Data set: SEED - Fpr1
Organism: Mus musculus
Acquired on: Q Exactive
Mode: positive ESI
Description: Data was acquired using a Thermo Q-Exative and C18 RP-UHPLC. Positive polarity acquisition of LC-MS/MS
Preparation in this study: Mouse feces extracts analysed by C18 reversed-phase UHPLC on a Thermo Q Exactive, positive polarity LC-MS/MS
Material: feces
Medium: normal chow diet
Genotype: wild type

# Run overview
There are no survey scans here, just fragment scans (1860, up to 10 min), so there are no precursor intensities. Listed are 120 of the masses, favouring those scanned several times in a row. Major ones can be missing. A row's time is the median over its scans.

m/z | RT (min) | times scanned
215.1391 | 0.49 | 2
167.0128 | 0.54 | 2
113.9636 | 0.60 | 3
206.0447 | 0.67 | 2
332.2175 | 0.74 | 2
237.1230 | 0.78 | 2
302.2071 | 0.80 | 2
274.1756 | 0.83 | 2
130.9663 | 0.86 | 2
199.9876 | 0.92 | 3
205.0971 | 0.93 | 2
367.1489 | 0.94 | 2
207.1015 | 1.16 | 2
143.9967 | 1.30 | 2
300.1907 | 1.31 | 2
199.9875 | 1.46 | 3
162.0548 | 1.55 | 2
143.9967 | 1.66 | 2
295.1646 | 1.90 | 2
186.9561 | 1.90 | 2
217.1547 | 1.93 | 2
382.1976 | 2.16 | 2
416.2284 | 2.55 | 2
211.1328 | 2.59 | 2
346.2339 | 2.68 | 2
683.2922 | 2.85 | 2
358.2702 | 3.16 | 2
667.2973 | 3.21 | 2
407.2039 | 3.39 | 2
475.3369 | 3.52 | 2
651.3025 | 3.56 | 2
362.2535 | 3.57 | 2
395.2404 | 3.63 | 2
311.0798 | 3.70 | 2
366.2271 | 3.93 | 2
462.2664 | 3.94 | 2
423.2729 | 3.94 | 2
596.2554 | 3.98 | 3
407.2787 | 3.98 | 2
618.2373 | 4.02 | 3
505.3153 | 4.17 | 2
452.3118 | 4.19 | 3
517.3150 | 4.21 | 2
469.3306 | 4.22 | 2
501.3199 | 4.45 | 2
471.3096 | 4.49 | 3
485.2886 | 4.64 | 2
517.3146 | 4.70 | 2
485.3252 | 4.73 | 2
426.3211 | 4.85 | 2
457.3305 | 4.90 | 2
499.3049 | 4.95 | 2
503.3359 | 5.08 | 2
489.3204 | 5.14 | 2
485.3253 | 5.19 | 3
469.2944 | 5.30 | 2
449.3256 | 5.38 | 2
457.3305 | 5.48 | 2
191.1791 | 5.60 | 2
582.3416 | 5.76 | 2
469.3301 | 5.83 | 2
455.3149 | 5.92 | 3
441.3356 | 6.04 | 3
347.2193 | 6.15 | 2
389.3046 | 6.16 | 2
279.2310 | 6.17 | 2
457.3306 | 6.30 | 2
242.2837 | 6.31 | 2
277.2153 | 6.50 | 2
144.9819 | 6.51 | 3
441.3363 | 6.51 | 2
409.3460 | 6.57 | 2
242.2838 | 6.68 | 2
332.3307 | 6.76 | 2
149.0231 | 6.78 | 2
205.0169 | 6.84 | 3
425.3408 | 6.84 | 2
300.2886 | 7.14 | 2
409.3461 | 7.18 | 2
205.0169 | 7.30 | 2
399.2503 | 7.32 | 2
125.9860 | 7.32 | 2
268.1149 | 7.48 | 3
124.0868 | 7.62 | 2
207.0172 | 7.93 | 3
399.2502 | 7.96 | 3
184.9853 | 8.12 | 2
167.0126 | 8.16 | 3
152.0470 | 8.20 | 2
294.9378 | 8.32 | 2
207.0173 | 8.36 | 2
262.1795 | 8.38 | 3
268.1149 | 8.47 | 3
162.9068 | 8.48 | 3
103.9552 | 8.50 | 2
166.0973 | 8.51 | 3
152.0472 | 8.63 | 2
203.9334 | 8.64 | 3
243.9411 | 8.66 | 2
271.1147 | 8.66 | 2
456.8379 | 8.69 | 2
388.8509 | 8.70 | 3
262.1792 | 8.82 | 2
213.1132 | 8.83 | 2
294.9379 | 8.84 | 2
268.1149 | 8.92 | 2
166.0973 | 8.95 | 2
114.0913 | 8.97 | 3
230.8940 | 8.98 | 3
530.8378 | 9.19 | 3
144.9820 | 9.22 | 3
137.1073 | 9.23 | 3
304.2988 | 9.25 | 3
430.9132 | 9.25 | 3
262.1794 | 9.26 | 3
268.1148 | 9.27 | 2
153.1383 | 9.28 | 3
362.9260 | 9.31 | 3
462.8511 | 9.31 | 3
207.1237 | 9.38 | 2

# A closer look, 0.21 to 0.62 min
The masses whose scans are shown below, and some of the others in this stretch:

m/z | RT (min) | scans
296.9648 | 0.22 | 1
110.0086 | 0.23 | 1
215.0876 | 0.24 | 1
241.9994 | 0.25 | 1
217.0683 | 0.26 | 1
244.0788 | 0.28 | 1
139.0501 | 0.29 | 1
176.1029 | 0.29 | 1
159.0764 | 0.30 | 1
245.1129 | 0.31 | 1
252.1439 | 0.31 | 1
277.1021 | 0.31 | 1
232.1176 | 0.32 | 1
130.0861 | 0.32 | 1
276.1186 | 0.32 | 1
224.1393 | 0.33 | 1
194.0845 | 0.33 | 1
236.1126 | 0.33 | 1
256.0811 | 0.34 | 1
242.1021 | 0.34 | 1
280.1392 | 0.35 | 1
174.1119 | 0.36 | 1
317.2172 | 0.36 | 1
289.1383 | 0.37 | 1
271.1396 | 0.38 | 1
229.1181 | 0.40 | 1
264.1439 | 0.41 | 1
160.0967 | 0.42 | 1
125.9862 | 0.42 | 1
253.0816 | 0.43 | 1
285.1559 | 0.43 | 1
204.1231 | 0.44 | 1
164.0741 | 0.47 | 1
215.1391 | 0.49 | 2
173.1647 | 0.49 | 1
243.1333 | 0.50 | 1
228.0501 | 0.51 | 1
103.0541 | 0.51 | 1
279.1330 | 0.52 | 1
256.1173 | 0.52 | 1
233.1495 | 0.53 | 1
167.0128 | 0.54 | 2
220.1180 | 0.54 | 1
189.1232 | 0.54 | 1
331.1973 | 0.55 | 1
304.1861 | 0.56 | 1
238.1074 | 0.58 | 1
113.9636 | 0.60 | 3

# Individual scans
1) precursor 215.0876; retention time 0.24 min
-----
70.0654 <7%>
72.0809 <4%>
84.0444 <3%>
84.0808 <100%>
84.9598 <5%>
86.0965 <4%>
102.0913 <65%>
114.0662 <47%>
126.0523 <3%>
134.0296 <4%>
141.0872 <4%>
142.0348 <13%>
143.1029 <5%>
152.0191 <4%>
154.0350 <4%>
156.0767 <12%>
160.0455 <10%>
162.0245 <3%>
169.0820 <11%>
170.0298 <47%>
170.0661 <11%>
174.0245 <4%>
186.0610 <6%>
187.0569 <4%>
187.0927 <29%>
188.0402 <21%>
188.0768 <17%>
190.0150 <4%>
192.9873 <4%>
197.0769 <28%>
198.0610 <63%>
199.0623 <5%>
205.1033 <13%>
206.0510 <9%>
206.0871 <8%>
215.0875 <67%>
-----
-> Neutral losses: NH3 to 198.0610, H2O to 197.0769, CO to 187.0927, C2H7N to 170.0298. Small ions: 114.0662 C4H8N3O+.

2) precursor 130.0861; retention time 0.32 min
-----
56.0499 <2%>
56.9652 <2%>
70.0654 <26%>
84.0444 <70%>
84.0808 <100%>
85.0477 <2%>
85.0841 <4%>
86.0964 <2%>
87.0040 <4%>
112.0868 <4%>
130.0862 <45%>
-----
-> C6H12NO2+; most likely C6H11NO2 as [M+H]+. No structure assigned. Confidence 0.97.
Peak formulas, by exact mass:
  70.0654 C4H8N+
  84.0444 C4H6NO+
  84.0808 C5H10N+
  130.0862 precursor
Possible structures for C6H11NO2 [M+H]+ (probability):
  Pipecolic acid, O=C(O)C1CCCCN1, p=34%
  other, p=66%

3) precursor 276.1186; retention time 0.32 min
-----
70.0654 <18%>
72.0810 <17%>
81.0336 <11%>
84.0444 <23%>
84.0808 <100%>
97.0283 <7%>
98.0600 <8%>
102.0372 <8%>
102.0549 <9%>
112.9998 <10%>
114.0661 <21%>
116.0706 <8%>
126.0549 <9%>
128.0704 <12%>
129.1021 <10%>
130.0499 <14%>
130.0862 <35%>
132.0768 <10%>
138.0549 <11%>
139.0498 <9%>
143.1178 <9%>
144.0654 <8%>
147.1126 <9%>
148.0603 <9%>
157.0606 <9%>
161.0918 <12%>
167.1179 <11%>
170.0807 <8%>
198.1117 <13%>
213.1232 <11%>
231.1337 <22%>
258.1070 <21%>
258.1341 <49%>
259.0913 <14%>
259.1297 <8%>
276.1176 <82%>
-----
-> Ion formula probably C10H18N3O6+. Confidence 0.81.
Peak formulas, by exact mass:
  70.0654 C4H8N+
  72.0810 C4H10N+
  81.0336 C5H5O+
  84.0444 C4H6NO+
  84.0808 C5H10N+
  97.0283 C5H5O2+
  98.0600 C5H8NO+
  102.0549 C4H8NO2+
  114.0661 C4H8N3O+
  116.0706 C5H10NO2+
  126.0549 C6H8NO2+
  128.0704 C6H10NO2+
  129.1021 C6H13N2O+
  130.0499 C5H8NO3+
  130.0862 C6H12NO2+
  132.0768 C4H10N3O2+
  138.0549 C7H8NO2+
  139.0498 C6H7N2O2+
  143.1178 C7H15N2O+
  144.0654 C6H10NO3+
  147.1126 C6H15N2O2+
  148.0603 C5H10NO4+
  157.0606 C6H9N2O3+
  161.0918 C6H13N2O3+
  167.1179 C9H15N2O+
  170.0807 C8H12NO3+
  259.0913 C10H15N2O6+
  276.1176 precursor

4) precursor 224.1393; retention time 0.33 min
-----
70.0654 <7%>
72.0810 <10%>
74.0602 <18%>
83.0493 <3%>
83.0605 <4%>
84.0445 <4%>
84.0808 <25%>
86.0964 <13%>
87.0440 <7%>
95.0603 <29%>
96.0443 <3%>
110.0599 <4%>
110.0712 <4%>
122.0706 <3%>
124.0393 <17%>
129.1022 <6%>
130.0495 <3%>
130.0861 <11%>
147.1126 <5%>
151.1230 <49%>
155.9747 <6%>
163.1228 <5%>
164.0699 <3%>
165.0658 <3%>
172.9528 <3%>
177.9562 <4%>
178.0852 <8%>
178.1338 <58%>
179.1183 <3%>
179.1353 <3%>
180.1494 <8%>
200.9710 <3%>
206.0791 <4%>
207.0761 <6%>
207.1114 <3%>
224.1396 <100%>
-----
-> C11H18N3O2+; most likely C11H17N3O2 as [M+H]+. No structure assigned. Confidence 0.77.
Peak formulas, by exact mass:
  70.0654 C4H8N+
  72.0810 C4H10N+
  74.0602 C3H8NO+
  83.0493 C5H7O+
  83.0605 C4H7N2+
  84.0445 C4H6NO+
  84.0808 C5H10N+
  86.0964 C5H12N+
  87.0440 C4H7O2+
  95.0603 C5H7N2+
  96.0443 C5H6NO+
  110.0599 C6H8NO+
  110.0712 C5H8N3+
  122.0706 C6H8N3+
  124.0393 C6H6NO2+
  129.1022 C6H13N2O+
  130.0861 C6H12NO2+
  147.1126 C6H15N2O2+
  151.1230 C9H15N2+
  163.1228 C10H15N2+
  164.0699 C9H10NO2+
  165.0658 C8H9N2O2+
  178.1338 C10H16N3+
  179.1183 C10H15N2O+
  180.1494 C10H18N3+
  224.1396 precursor
Possible structures for C11H17N3O2 [M+H]+ (probability):
  CC(C)CC1NC(C(=O)O)Cc2[nH]cnc21, p=35%
  2-(cyclopentylamino)-3-(1H-imidazol-5-yl)propanoic acid, O=C(O)C(Cc1cnc[nH]1)NC1CCCC1, p=3%
  CCCCC1NC(C(=O)O)Cc2[nH]cnc21 (in silico), p=3%
  other, p=59%

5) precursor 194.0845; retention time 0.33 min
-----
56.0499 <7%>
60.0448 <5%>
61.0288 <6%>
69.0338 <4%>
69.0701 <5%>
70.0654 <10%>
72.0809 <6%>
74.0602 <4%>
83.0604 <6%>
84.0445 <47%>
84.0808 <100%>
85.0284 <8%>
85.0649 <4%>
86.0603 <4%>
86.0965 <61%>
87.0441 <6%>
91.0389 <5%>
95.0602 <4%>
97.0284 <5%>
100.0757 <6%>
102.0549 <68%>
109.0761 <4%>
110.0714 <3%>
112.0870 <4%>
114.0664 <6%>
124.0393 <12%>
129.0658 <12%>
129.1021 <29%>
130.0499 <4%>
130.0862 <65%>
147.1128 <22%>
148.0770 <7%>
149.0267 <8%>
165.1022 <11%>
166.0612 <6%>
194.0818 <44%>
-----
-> Ion formula probably C7H16NO3S+. This spectrum alone may not be enough to confirm it. Confidence 0.84.
Peak formulas, by exact mass:
  56.0499 C3H6N+
  60.0448 C2H6NO+
  61.0288 C2H5O2+
  69.0701 C5H9+
  70.0654 C4H8N+
  72.0809 C4H10N+
  84.0445 C4H6NO+
  84.0808 C5H10N+
  85.0284 C4H5O2+
  86.0965 C5H12N+
  87.0441 C4H7O2+
  91.0389 C3H7O3+
  97.0284 C5H5O2+
  100.0757 C5H10NO+
  102.0549 C4H8NO2+
  130.0862 C6H12NO2+
  149.0267 C5H9O3S+
Possible structures for C7H15NO3S [M+H]+ (probability):
  CCNC(CCS(C)=O)C(=O)O (in silico), p=14%
  other, p=86%

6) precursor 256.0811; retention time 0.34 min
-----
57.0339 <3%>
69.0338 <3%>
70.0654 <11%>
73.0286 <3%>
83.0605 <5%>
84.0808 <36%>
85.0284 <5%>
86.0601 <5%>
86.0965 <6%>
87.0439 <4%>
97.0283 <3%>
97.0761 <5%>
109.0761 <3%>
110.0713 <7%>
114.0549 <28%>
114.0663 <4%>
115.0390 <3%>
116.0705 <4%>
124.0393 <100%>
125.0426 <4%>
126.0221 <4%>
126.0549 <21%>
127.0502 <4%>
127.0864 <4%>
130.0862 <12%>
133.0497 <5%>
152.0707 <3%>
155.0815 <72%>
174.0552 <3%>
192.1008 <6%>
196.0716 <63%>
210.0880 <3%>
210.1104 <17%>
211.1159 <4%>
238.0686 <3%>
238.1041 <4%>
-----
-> Composition C11H14NO6+; not identified further. Confidence 0.99.
Peak formulas, by exact mass:
  70.0654 C4H8N+
  84.0808 C5H10N+
  85.0284 C4H5O2+
  86.0601 C4H8NO+
  114.0549 C5H8NO2+
  124.0393 C6H6NO2+
  126.0549 C6H8NO2+
  133.0497 C5H9O4+

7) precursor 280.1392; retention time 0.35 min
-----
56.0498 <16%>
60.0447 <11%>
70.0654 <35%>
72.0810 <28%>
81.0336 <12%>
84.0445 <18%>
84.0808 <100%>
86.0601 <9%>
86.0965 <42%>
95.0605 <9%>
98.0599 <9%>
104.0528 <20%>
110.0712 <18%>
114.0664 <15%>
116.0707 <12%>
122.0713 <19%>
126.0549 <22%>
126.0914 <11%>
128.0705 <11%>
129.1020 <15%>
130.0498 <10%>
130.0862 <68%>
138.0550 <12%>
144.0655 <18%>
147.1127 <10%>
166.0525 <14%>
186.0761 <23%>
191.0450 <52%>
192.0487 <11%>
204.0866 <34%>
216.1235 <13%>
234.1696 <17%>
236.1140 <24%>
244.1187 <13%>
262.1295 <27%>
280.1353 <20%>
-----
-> C11H22NO7+; most likely C11H21NO7 as [M+H]+. No structure assigned. Confidence 0.96.
Peak formulas, by exact mass:
  56.0498 C3H6N+
  60.0447 C2H6NO+
  70.0654 C4H8N+
  72.0810 C4H10N+
  81.0336 C5H5O+
  84.0445 C4H6NO+
  84.0808 C5H10N+
  86.0601 C4H8NO+
  86.0965 C5H12N+
  98.0599 C5H8NO+
  116.0707 C5H10NO2+
  126.0549 C6H8NO2+
  126.0914 C7H12NO+
  128.0705 C6H10NO2+
  130.0498 C5H8NO3+
  130.0862 C6H12NO2+
  138.0550 C7H8NO2+
  144.0655 C6H10NO3+
  186.0761 C8H12NO4+
  204.0866 C8H14NO5+
  216.1235 C10H18NO4+
  244.1187 C11H18NO5+
  262.1295 C11H20NO6+

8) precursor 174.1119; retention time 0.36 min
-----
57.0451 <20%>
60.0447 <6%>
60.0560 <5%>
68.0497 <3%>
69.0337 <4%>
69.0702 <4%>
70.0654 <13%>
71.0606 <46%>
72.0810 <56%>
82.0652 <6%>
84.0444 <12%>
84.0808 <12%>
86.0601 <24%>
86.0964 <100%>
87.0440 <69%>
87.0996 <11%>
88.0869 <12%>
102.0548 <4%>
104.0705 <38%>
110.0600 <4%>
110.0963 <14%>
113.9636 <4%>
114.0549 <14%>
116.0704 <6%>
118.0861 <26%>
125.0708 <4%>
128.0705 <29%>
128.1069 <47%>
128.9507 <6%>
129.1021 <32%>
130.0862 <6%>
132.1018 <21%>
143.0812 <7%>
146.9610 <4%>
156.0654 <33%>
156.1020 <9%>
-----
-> C8H16NO3+; most likely C8H15NO3 as [M+H]+. No structure assigned. Confidence 1.00.
Peak formulas, by exact mass:
  60.0447 C2H6NO+
  69.0337 C4H5O+
  70.0654 C4H8N+
  72.0810 C4H10N+
  82.0652 C5H8N+
  84.0444 C4H6NO+
  84.0808 C5H10N+
  86.0601 C4H8NO+
  86.0964 C5H12N+
  87.0440 C4H7O2+
  104.0705 C4H10NO2+
  110.0600 C6H8NO+
  110.0963 C7H12N+
  114.0549 C5H8NO2+
  116.0704 C5H10NO2+
  118.0861 C5H12NO2+
  128.0705 C6H10NO2+
  128.1069 C7H14NO+
  130.0862 C6H12NO2+
  132.1018 C6H14NO2+
  156.1020 C8H14NO2+
Possible structures for C8H15NO3 [M+H]+ (probability):
  N-acetyl-l-leucine, CC(=O)NC(CC(C)C)C(=O)O, p=19%
  3-methyl-2-(propanoylamino)butanoic acid, CCC(=O)NC(C(=O)O)C(C)C, p=5%
  N-Acetyl-allo-isoleucine, CCC(C)C(NC(C)=O)C(=O)O, p=3%
  other, p=73%

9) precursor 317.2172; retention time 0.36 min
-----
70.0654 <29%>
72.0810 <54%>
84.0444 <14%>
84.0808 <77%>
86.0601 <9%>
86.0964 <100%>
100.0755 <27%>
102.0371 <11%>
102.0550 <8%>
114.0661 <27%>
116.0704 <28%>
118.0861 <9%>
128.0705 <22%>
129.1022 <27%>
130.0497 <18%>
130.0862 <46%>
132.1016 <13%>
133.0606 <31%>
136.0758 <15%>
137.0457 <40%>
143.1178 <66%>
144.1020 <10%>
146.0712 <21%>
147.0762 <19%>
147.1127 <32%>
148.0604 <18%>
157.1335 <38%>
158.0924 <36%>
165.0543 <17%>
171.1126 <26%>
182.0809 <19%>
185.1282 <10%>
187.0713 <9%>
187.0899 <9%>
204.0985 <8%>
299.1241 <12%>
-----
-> C14H29N4O4+; most likely C14H28N4O4 as [M+H]+. No structure assigned. Confidence 0.94.
Peak formulas, by exact mass:
  70.0654 C4H8N+
  72.0810 C4H10N+
  84.0444 C4H6NO+
  84.0808 C5H10N+
  86.0601 C4H8NO+
  86.0964 C5H12N+
  100.0755 C5H10NO+
  102.0550 C4H8NO2+
  114.0661 C4H8N3O+
  116.0704 C5H10NO2+
  118.0861 C5H12NO2+
  128.0705 C6H10NO2+
  129.1022 C6H13N2O+
  130.0497 C5H8NO3+
  130.0862 C6H12NO2+
  132.1016 C6H14NO2+
  133.0606 C4H9N2O3+
  136.0758 C8H10NO+
  137.0457 C5H5N4O+
  143.1178 C7H15N2O+
  144.1020 C7H14NO2+
  146.0712 C8H8N3+
  147.0762 C5H11N2O3+
  147.1127 C6H15N2O2+
  148.0604 C5H10NO4+
  157.1335 C8H17N2O+
  158.0924 C6H12N3O2+
  165.0543 C9H9O3+
  171.1126 C8H15N2O2+
  185.1282 C9H17N2O2+
  187.0713 C7H11N2O4+
  204.0985 C7H14N3O4+

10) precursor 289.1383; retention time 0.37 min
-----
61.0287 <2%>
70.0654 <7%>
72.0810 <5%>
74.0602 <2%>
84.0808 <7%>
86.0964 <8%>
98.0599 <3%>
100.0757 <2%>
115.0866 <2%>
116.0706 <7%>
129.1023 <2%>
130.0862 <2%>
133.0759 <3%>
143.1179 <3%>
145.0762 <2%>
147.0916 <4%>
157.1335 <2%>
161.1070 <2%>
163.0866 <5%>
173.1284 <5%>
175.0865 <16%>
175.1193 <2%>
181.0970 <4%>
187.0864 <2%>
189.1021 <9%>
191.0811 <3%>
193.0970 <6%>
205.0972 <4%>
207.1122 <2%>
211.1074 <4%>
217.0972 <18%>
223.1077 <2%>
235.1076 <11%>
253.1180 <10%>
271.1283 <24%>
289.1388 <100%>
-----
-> C12H21N2O6+; most likely C12H20N2O6 as [M+H]+. No structure assigned. Confidence 0.99.
Peak formulas, by exact mass:
  61.0287 C2H5O2+
  70.0654 C4H8N+
  72.0810 C4H10N+
  74.0602 C3H8NO+
  84.0808 C5H10N+
  86.0964 C5H12N+
  98.0599 C5H8NO+
  100.0757 C5H10NO+
  115.0866 C5H11N2O+
  116.0706 C5H10NO2+
  129.1023 C6H13N2O+
  130.0862 C6H12NO2+
  133.0759 C8H9N2+
  143.1179 C7H15N2O+
  145.0762 C9H9N2+
  147.0916 C9H11N2+
  157.1335 C8H17N2O+
  161.1070 C10H13N2+
  163.0866 C9H11N2O+
  173.1284 C8H17N2O2+
  175.0865 C10H11N2O+
  181.0970 C9H13N2O2+
  187.0864 C11H11N2O+
  189.1021 C11H13N2O+
  191.0811 C10H11N2O2+
  193.0970 C10H13N2O2+
  205.0972 C11H13N2O2+
  207.1122 C11H15N2O2+
  211.1074 C10H15N2O3+
  217.0972 C12H13N2O2+
  223.1077 C11H15N2O3+
  235.1076 C12H15N2O3+
  253.1180 C12H17N2O4+
  271.1283 C12H19N2O5+
  289.1388 precursor
Possible structures for C12H20N2O6 [M+H]+ (probability):
  4-[6-(2,3,4-trihydroxybutyl)pyrazin-2-yl]butane-1,2,3-triol, OCC(O)C(O)Cc1cncc(CC(O)C(O)CO)n1, p=9%
  4-[5-(2,3,4-trihydroxybutyl)pyrazin-2-yl]butane-1,2,3-triol, OCC(O)C(O)Cc1cnc(CC(O)C(O)CO)cn1 (in silico), p=8%
  1-[5-(3,4-dihydroxybutyl)pyrazin-2-yl]butane-1,2,3,4-tetrol, OCC(O)CCc1cnc(C(O)C(O)C(O)CO)cn1, p=4%
  other, p=79%

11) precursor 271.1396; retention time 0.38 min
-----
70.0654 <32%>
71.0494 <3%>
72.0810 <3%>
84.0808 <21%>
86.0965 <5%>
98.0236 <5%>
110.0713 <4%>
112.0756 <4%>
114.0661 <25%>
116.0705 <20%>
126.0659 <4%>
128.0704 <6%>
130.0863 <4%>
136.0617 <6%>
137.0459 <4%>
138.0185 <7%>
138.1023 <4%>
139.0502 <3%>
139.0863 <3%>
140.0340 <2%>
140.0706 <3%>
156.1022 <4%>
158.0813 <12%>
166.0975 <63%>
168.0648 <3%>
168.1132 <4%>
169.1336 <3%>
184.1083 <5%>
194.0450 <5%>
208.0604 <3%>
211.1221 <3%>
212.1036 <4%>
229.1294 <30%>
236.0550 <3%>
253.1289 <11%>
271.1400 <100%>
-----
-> C11H19N4O4+; most likely C11H18N4O4 as [M+H]+. No structure assigned. Confidence 0.94. Class: Carboxylic acids and derivatives.
Peak formulas, by exact mass:
  70.0654 C4H8N+
  71.0494 C4H7O+
  72.0810 C4H10N+
  84.0808 C5H10N+
  86.0965 C5H12N+
  98.0236 C4H4NO2+
  110.0713 C5H8N3+
  112.0756 C6H10NO+
  114.0661 C4H8N3O+
  116.0705 C5H10NO2+
  126.0659 C5H8N3O+
  128.0704 C6H10NO2+
  130.0863 C6H12NO2+
  137.0459 C5H5N4O+
  138.0185 C6H4NO3+
  138.1023 C7H12N3+
  139.0502 C6H7N2O2+
  139.0863 C7H11N2O+
  140.0706 C7H10NO2+
  156.1022 C8H14NO2+
  158.0813 C7H12NO3+
  166.0975 C8H12N3O+
  168.0648 C8H10NO3+
  168.1132 C8H14N3O+
  169.1336 C9H17N2O+
  184.1083 C8H14N3O2+
  212.1036 C9H14N3O3+
  229.1294 C9H17N4O3+
  253.1289 C11H17N4O3+
  271.1400 precursor
Possible structures for C11H18N4O4 [M+H]+ (probability):
  CC(=O)NC(CCCN=C1NC(=O)C(C)N1)C(=O)O (in silico), p=20%
  other, p=80%

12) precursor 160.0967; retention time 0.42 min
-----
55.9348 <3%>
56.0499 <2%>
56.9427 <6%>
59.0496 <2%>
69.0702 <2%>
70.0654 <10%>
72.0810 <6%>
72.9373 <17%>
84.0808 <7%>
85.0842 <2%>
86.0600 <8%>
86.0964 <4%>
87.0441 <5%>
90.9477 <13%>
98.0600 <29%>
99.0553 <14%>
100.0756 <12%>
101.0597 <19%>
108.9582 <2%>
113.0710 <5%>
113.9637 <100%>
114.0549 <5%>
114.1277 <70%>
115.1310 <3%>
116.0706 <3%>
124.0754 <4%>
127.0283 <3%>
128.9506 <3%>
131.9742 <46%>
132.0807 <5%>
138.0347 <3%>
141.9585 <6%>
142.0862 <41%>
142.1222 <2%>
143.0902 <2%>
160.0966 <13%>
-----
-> Composition C7H14NO3+; not identified further. A better scan would help confirm this. Some main peaks are unassigned, so the spectrum may be mixed.

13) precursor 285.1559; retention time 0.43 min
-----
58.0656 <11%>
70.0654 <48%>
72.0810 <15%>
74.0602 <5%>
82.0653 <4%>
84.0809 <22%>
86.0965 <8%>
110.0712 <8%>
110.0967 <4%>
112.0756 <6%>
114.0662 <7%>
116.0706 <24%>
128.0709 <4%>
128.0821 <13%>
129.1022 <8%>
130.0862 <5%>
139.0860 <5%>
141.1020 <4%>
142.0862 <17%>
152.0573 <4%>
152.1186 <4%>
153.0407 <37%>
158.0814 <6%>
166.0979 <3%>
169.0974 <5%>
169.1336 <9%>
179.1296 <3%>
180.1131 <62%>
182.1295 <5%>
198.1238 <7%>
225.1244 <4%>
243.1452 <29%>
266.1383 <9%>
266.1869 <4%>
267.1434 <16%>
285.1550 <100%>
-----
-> C12H21N4O4+; most likely C12H20N4O4 as [M+H]+. No structure assigned. Confidence 0.77. Class: Carboxylic acids and derivatives.
Peak formulas, by exact mass:
  58.0656 C3H8N+
  70.0654 C4H8N+
  72.0810 C4H10N+
  74.0602 C3H8NO+
  82.0653 C5H8N+
  84.0809 C5H10N+
  86.0965 C5H12N+
  110.0712 C5H8N3+
  110.0967 C7H12N+
  112.0756 C6H10NO+
  114.0662 C4H8N3O+
  116.0706 C5H10NO2+
  128.0709 C6H10NO2+
  128.0821 C5H10N3O+
  129.1022 C6H13N2O+
  130.0862 C6H12NO2+
  139.0860 C7H11N2O+
  141.1020 C7H13N2O+
  142.0862 C7H12NO2+
  152.1186 C8H14N3+
  153.0407 C5H5N4O2+
  158.0814 C7H12NO3+
  166.0979 C8H12N3O+
  169.0974 C8H13N2O2+
  169.1336 C9H17N2O+
  179.1296 C9H15N4+
  180.1131 C9H14N3O+
  182.1295 C9H16N3O+
  198.1238 C9H16N3O2+
  243.1452 C10H19N4O3+
  266.1383 C12H18N4O3+•
  285.1550 precursor
Possible structures for C12H20N4O4 [M+H]+ (probability):
  CC(=O)NC(CCCN=C1NC(=O)C(C)N1C)C(=O)O (in silico), p=13%
  other, p=87%

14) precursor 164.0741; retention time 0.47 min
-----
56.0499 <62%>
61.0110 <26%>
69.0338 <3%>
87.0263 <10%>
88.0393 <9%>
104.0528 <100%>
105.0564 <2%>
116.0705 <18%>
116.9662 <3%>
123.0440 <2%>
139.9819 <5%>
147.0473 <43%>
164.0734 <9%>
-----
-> Methionine methyl ester, C6H13NO2S, [M+H]+, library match (level 2). SMILES COC(=O)C(N)CCSC.
Peak formulas, by exact mass:
  56.0499 C3H6N+
  61.0110 C2H5S+
  87.0263 C4H7S+
  88.0393 C3H6NO2+
  104.0528 C4H10NS+
  116.0705 C5H10NO2+
  147.0473 C6H11O2S+
  164.0734 precursor

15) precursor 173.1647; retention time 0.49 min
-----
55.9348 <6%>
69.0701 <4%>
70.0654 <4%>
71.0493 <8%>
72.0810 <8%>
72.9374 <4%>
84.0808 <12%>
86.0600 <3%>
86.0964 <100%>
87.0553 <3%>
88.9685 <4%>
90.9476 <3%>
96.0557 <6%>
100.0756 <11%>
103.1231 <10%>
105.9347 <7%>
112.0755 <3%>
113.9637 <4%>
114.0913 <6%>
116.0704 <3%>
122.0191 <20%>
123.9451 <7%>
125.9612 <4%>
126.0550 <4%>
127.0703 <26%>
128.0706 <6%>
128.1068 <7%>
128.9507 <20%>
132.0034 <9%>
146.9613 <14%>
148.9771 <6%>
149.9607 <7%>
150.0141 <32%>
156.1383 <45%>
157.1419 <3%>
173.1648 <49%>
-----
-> C9H21N2O+; most likely C9H20N2O as [M+H]+. No structure assigned. Confidence 0.94.
Peak formulas, by exact mass:
  69.0701 C5H9+
  71.0493 C4H7O+
  72.0810 C4H10N+
  84.0808 C5H10N+
  86.0964 C5H12N+
  100.0756 C5H10NO+
  103.1231 C5H15N2+
  114.0913 C6H12NO+
  128.1068 C7H14NO+
  156.1383 C9H18NO+
  173.1648 precursor

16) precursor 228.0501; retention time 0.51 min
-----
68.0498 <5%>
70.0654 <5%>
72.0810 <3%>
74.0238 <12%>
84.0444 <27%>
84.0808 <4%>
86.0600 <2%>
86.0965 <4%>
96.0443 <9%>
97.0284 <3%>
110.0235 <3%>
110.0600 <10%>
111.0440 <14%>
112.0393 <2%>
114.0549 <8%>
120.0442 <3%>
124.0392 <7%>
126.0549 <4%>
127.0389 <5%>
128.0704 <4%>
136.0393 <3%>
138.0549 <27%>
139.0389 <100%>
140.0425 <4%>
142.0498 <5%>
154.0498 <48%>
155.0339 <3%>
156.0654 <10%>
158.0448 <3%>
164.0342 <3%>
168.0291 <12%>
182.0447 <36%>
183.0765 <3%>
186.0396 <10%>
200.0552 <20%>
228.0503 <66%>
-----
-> Composition C9H10NO6+; not identified further. Confidence 0.99. Class: Carboxylic acids and derivatives.
Peak formulas, by exact mass:
  68.0498 C4H6N+
  74.0238 C2H4NO2+
  84.0444 C4H6NO+
  96.0443 C5H6NO+
  110.0600 C6H8NO+
  111.0440 C6H7O2+
  114.0549 C5H8NO2+
  124.0392 C6H6NO2+
  126.0549 C6H8NO2+
  127.0389 C6H7O3+
  138.0549 C7H8NO2+
  139.0389 C7H7O3+
  142.0498 C6H8NO3+
  154.0498 C7H8NO3+
  156.0654 C7H10NO3+
  168.0291 C7H6NO4+
  182.0447 C8H8NO4+
  186.0396 C7H8NO5+
  200.0552 C8H10NO5+
  228.0503 precursor

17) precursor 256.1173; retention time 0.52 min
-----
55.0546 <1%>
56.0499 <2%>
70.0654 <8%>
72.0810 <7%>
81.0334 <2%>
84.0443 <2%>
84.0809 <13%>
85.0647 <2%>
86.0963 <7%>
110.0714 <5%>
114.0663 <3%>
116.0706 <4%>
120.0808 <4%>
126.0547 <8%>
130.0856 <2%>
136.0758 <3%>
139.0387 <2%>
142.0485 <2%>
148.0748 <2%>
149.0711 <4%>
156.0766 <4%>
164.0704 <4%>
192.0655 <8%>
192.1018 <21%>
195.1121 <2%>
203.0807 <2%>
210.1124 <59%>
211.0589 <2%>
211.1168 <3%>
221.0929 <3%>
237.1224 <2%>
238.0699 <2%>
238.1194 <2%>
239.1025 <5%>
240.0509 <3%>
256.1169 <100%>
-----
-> Ion formula probably C12H18NO5+. Confidence 0.70.
Peak formulas, by exact mass:
  70.0654 C4H8N+
  72.0810 C4H10N+
  84.0809 C5H10N+
  86.0963 C5H12N+
  116.0706 C5H10NO2+
  120.0808 C8H10N+
  126.0547 C6H8NO2+
  130.0856 C6H12NO2+
  136.0758 C8H10NO+
  164.0704 C9H10NO2+
  192.0655 C10H10NO3+
  192.1018 C11H14NO2+
  210.1124 C11H16NO3+
  256.1169 precursor

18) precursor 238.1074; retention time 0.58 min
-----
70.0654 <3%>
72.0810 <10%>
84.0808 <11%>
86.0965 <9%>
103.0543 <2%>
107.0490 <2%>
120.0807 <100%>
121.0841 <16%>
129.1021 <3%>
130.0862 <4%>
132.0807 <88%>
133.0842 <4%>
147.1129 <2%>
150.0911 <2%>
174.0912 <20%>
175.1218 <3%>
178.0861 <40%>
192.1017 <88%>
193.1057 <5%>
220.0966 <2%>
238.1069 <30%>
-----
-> C12H16NO4+; most likely C12H15NO4 as [M+H]+. No structure assigned. Confidence 0.99. Class: Carboxylic acids and derivatives.
Peak formulas, by exact mass:
  72.0810 C4H10N+
  84.0808 C5H10N+
  86.0965 C5H12N+
  120.0807 C8H10N+
  132.0807 C9H10N+
  174.0912 C11H12NO+
  178.0861 C10H12NO2+
  192.1017 C11H14NO2+
  238.1069 precursor
Possible structures for C12H15NO4 [M+H]+ (probability):
  2-[(2-methoxyacetyl)amino]-3-phenylpropanoic acid, COCC(=O)NC(Cc1ccccc1)C(=O)O, p=10%
  2-(2-carboxyethylamino)-3-phenylpropanoic acid, O=C(O)CCNC(Cc1ccccc1)C(=O)O (in silico), p=5%
  other, p=85%

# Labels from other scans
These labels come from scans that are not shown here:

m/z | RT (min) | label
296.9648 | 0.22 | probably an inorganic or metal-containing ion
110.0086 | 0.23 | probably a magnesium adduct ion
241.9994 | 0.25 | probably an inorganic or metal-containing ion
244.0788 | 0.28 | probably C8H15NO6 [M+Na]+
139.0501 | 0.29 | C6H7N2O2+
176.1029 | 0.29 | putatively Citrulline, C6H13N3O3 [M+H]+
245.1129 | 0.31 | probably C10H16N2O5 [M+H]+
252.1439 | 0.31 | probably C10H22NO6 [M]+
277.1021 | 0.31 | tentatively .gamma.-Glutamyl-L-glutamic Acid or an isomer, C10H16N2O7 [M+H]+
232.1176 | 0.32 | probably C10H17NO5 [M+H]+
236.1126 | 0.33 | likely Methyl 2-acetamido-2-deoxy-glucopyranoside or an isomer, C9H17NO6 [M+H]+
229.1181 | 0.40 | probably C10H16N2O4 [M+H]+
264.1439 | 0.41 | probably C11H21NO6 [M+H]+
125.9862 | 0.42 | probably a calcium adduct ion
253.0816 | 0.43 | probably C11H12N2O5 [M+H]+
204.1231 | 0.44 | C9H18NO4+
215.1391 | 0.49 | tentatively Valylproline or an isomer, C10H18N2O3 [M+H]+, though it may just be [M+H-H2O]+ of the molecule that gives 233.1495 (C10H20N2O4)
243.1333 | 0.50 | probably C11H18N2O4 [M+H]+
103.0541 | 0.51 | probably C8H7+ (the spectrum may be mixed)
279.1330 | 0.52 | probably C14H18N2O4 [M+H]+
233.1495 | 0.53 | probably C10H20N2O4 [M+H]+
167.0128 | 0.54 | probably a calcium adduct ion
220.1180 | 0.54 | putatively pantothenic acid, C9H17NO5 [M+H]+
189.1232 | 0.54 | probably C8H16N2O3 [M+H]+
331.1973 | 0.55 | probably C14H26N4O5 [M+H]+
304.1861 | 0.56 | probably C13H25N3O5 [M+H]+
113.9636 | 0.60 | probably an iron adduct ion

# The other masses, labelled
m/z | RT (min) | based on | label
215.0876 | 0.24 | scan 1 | no label
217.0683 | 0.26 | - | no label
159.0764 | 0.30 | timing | probably [M+H-NH3]+ of the molecule that gives 176.1029 (putatively Citrulline)
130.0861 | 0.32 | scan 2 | probably C6H11NO2 [M+H]+
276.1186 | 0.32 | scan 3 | tentatively C10H18N3O6+
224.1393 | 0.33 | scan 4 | probably C11H17N3O2 [M+H]+
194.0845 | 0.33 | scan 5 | tentatively C7H16NO3S+
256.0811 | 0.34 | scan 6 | C11H14NO6+
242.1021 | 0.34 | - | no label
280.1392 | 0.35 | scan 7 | probably C11H21NO7 [M+H]+
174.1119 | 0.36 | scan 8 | probably C8H15NO3 [M+H]+
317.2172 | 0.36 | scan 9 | probably C14H28N4O4 [M+H]+
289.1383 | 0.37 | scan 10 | probably C12H20N2O6 [M+H]+
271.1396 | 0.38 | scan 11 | probably C11H18N4O4 [M+H]+
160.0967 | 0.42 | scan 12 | probably C7H14NO3+ (the spectrum may be mixed)
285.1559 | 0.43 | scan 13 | probably C12H20N4O4 [M+H]+
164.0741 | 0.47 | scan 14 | putatively Methionine methyl ester, C6H13NO2S [M+H]+
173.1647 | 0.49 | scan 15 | probably C9H20N2O [M+H]+
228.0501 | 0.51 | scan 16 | C9H10NO6+
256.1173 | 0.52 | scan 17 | tentatively C12H18NO5+
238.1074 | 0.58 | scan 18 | probably C12H15NO4 [M+H]+

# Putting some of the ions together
- At 0.29 min, 2 masses probably come from one molecule, putatively Citrulline (C6H13N3O3): 176.1029 [M+H]+ and 159.0764 [M+H-NH3]+.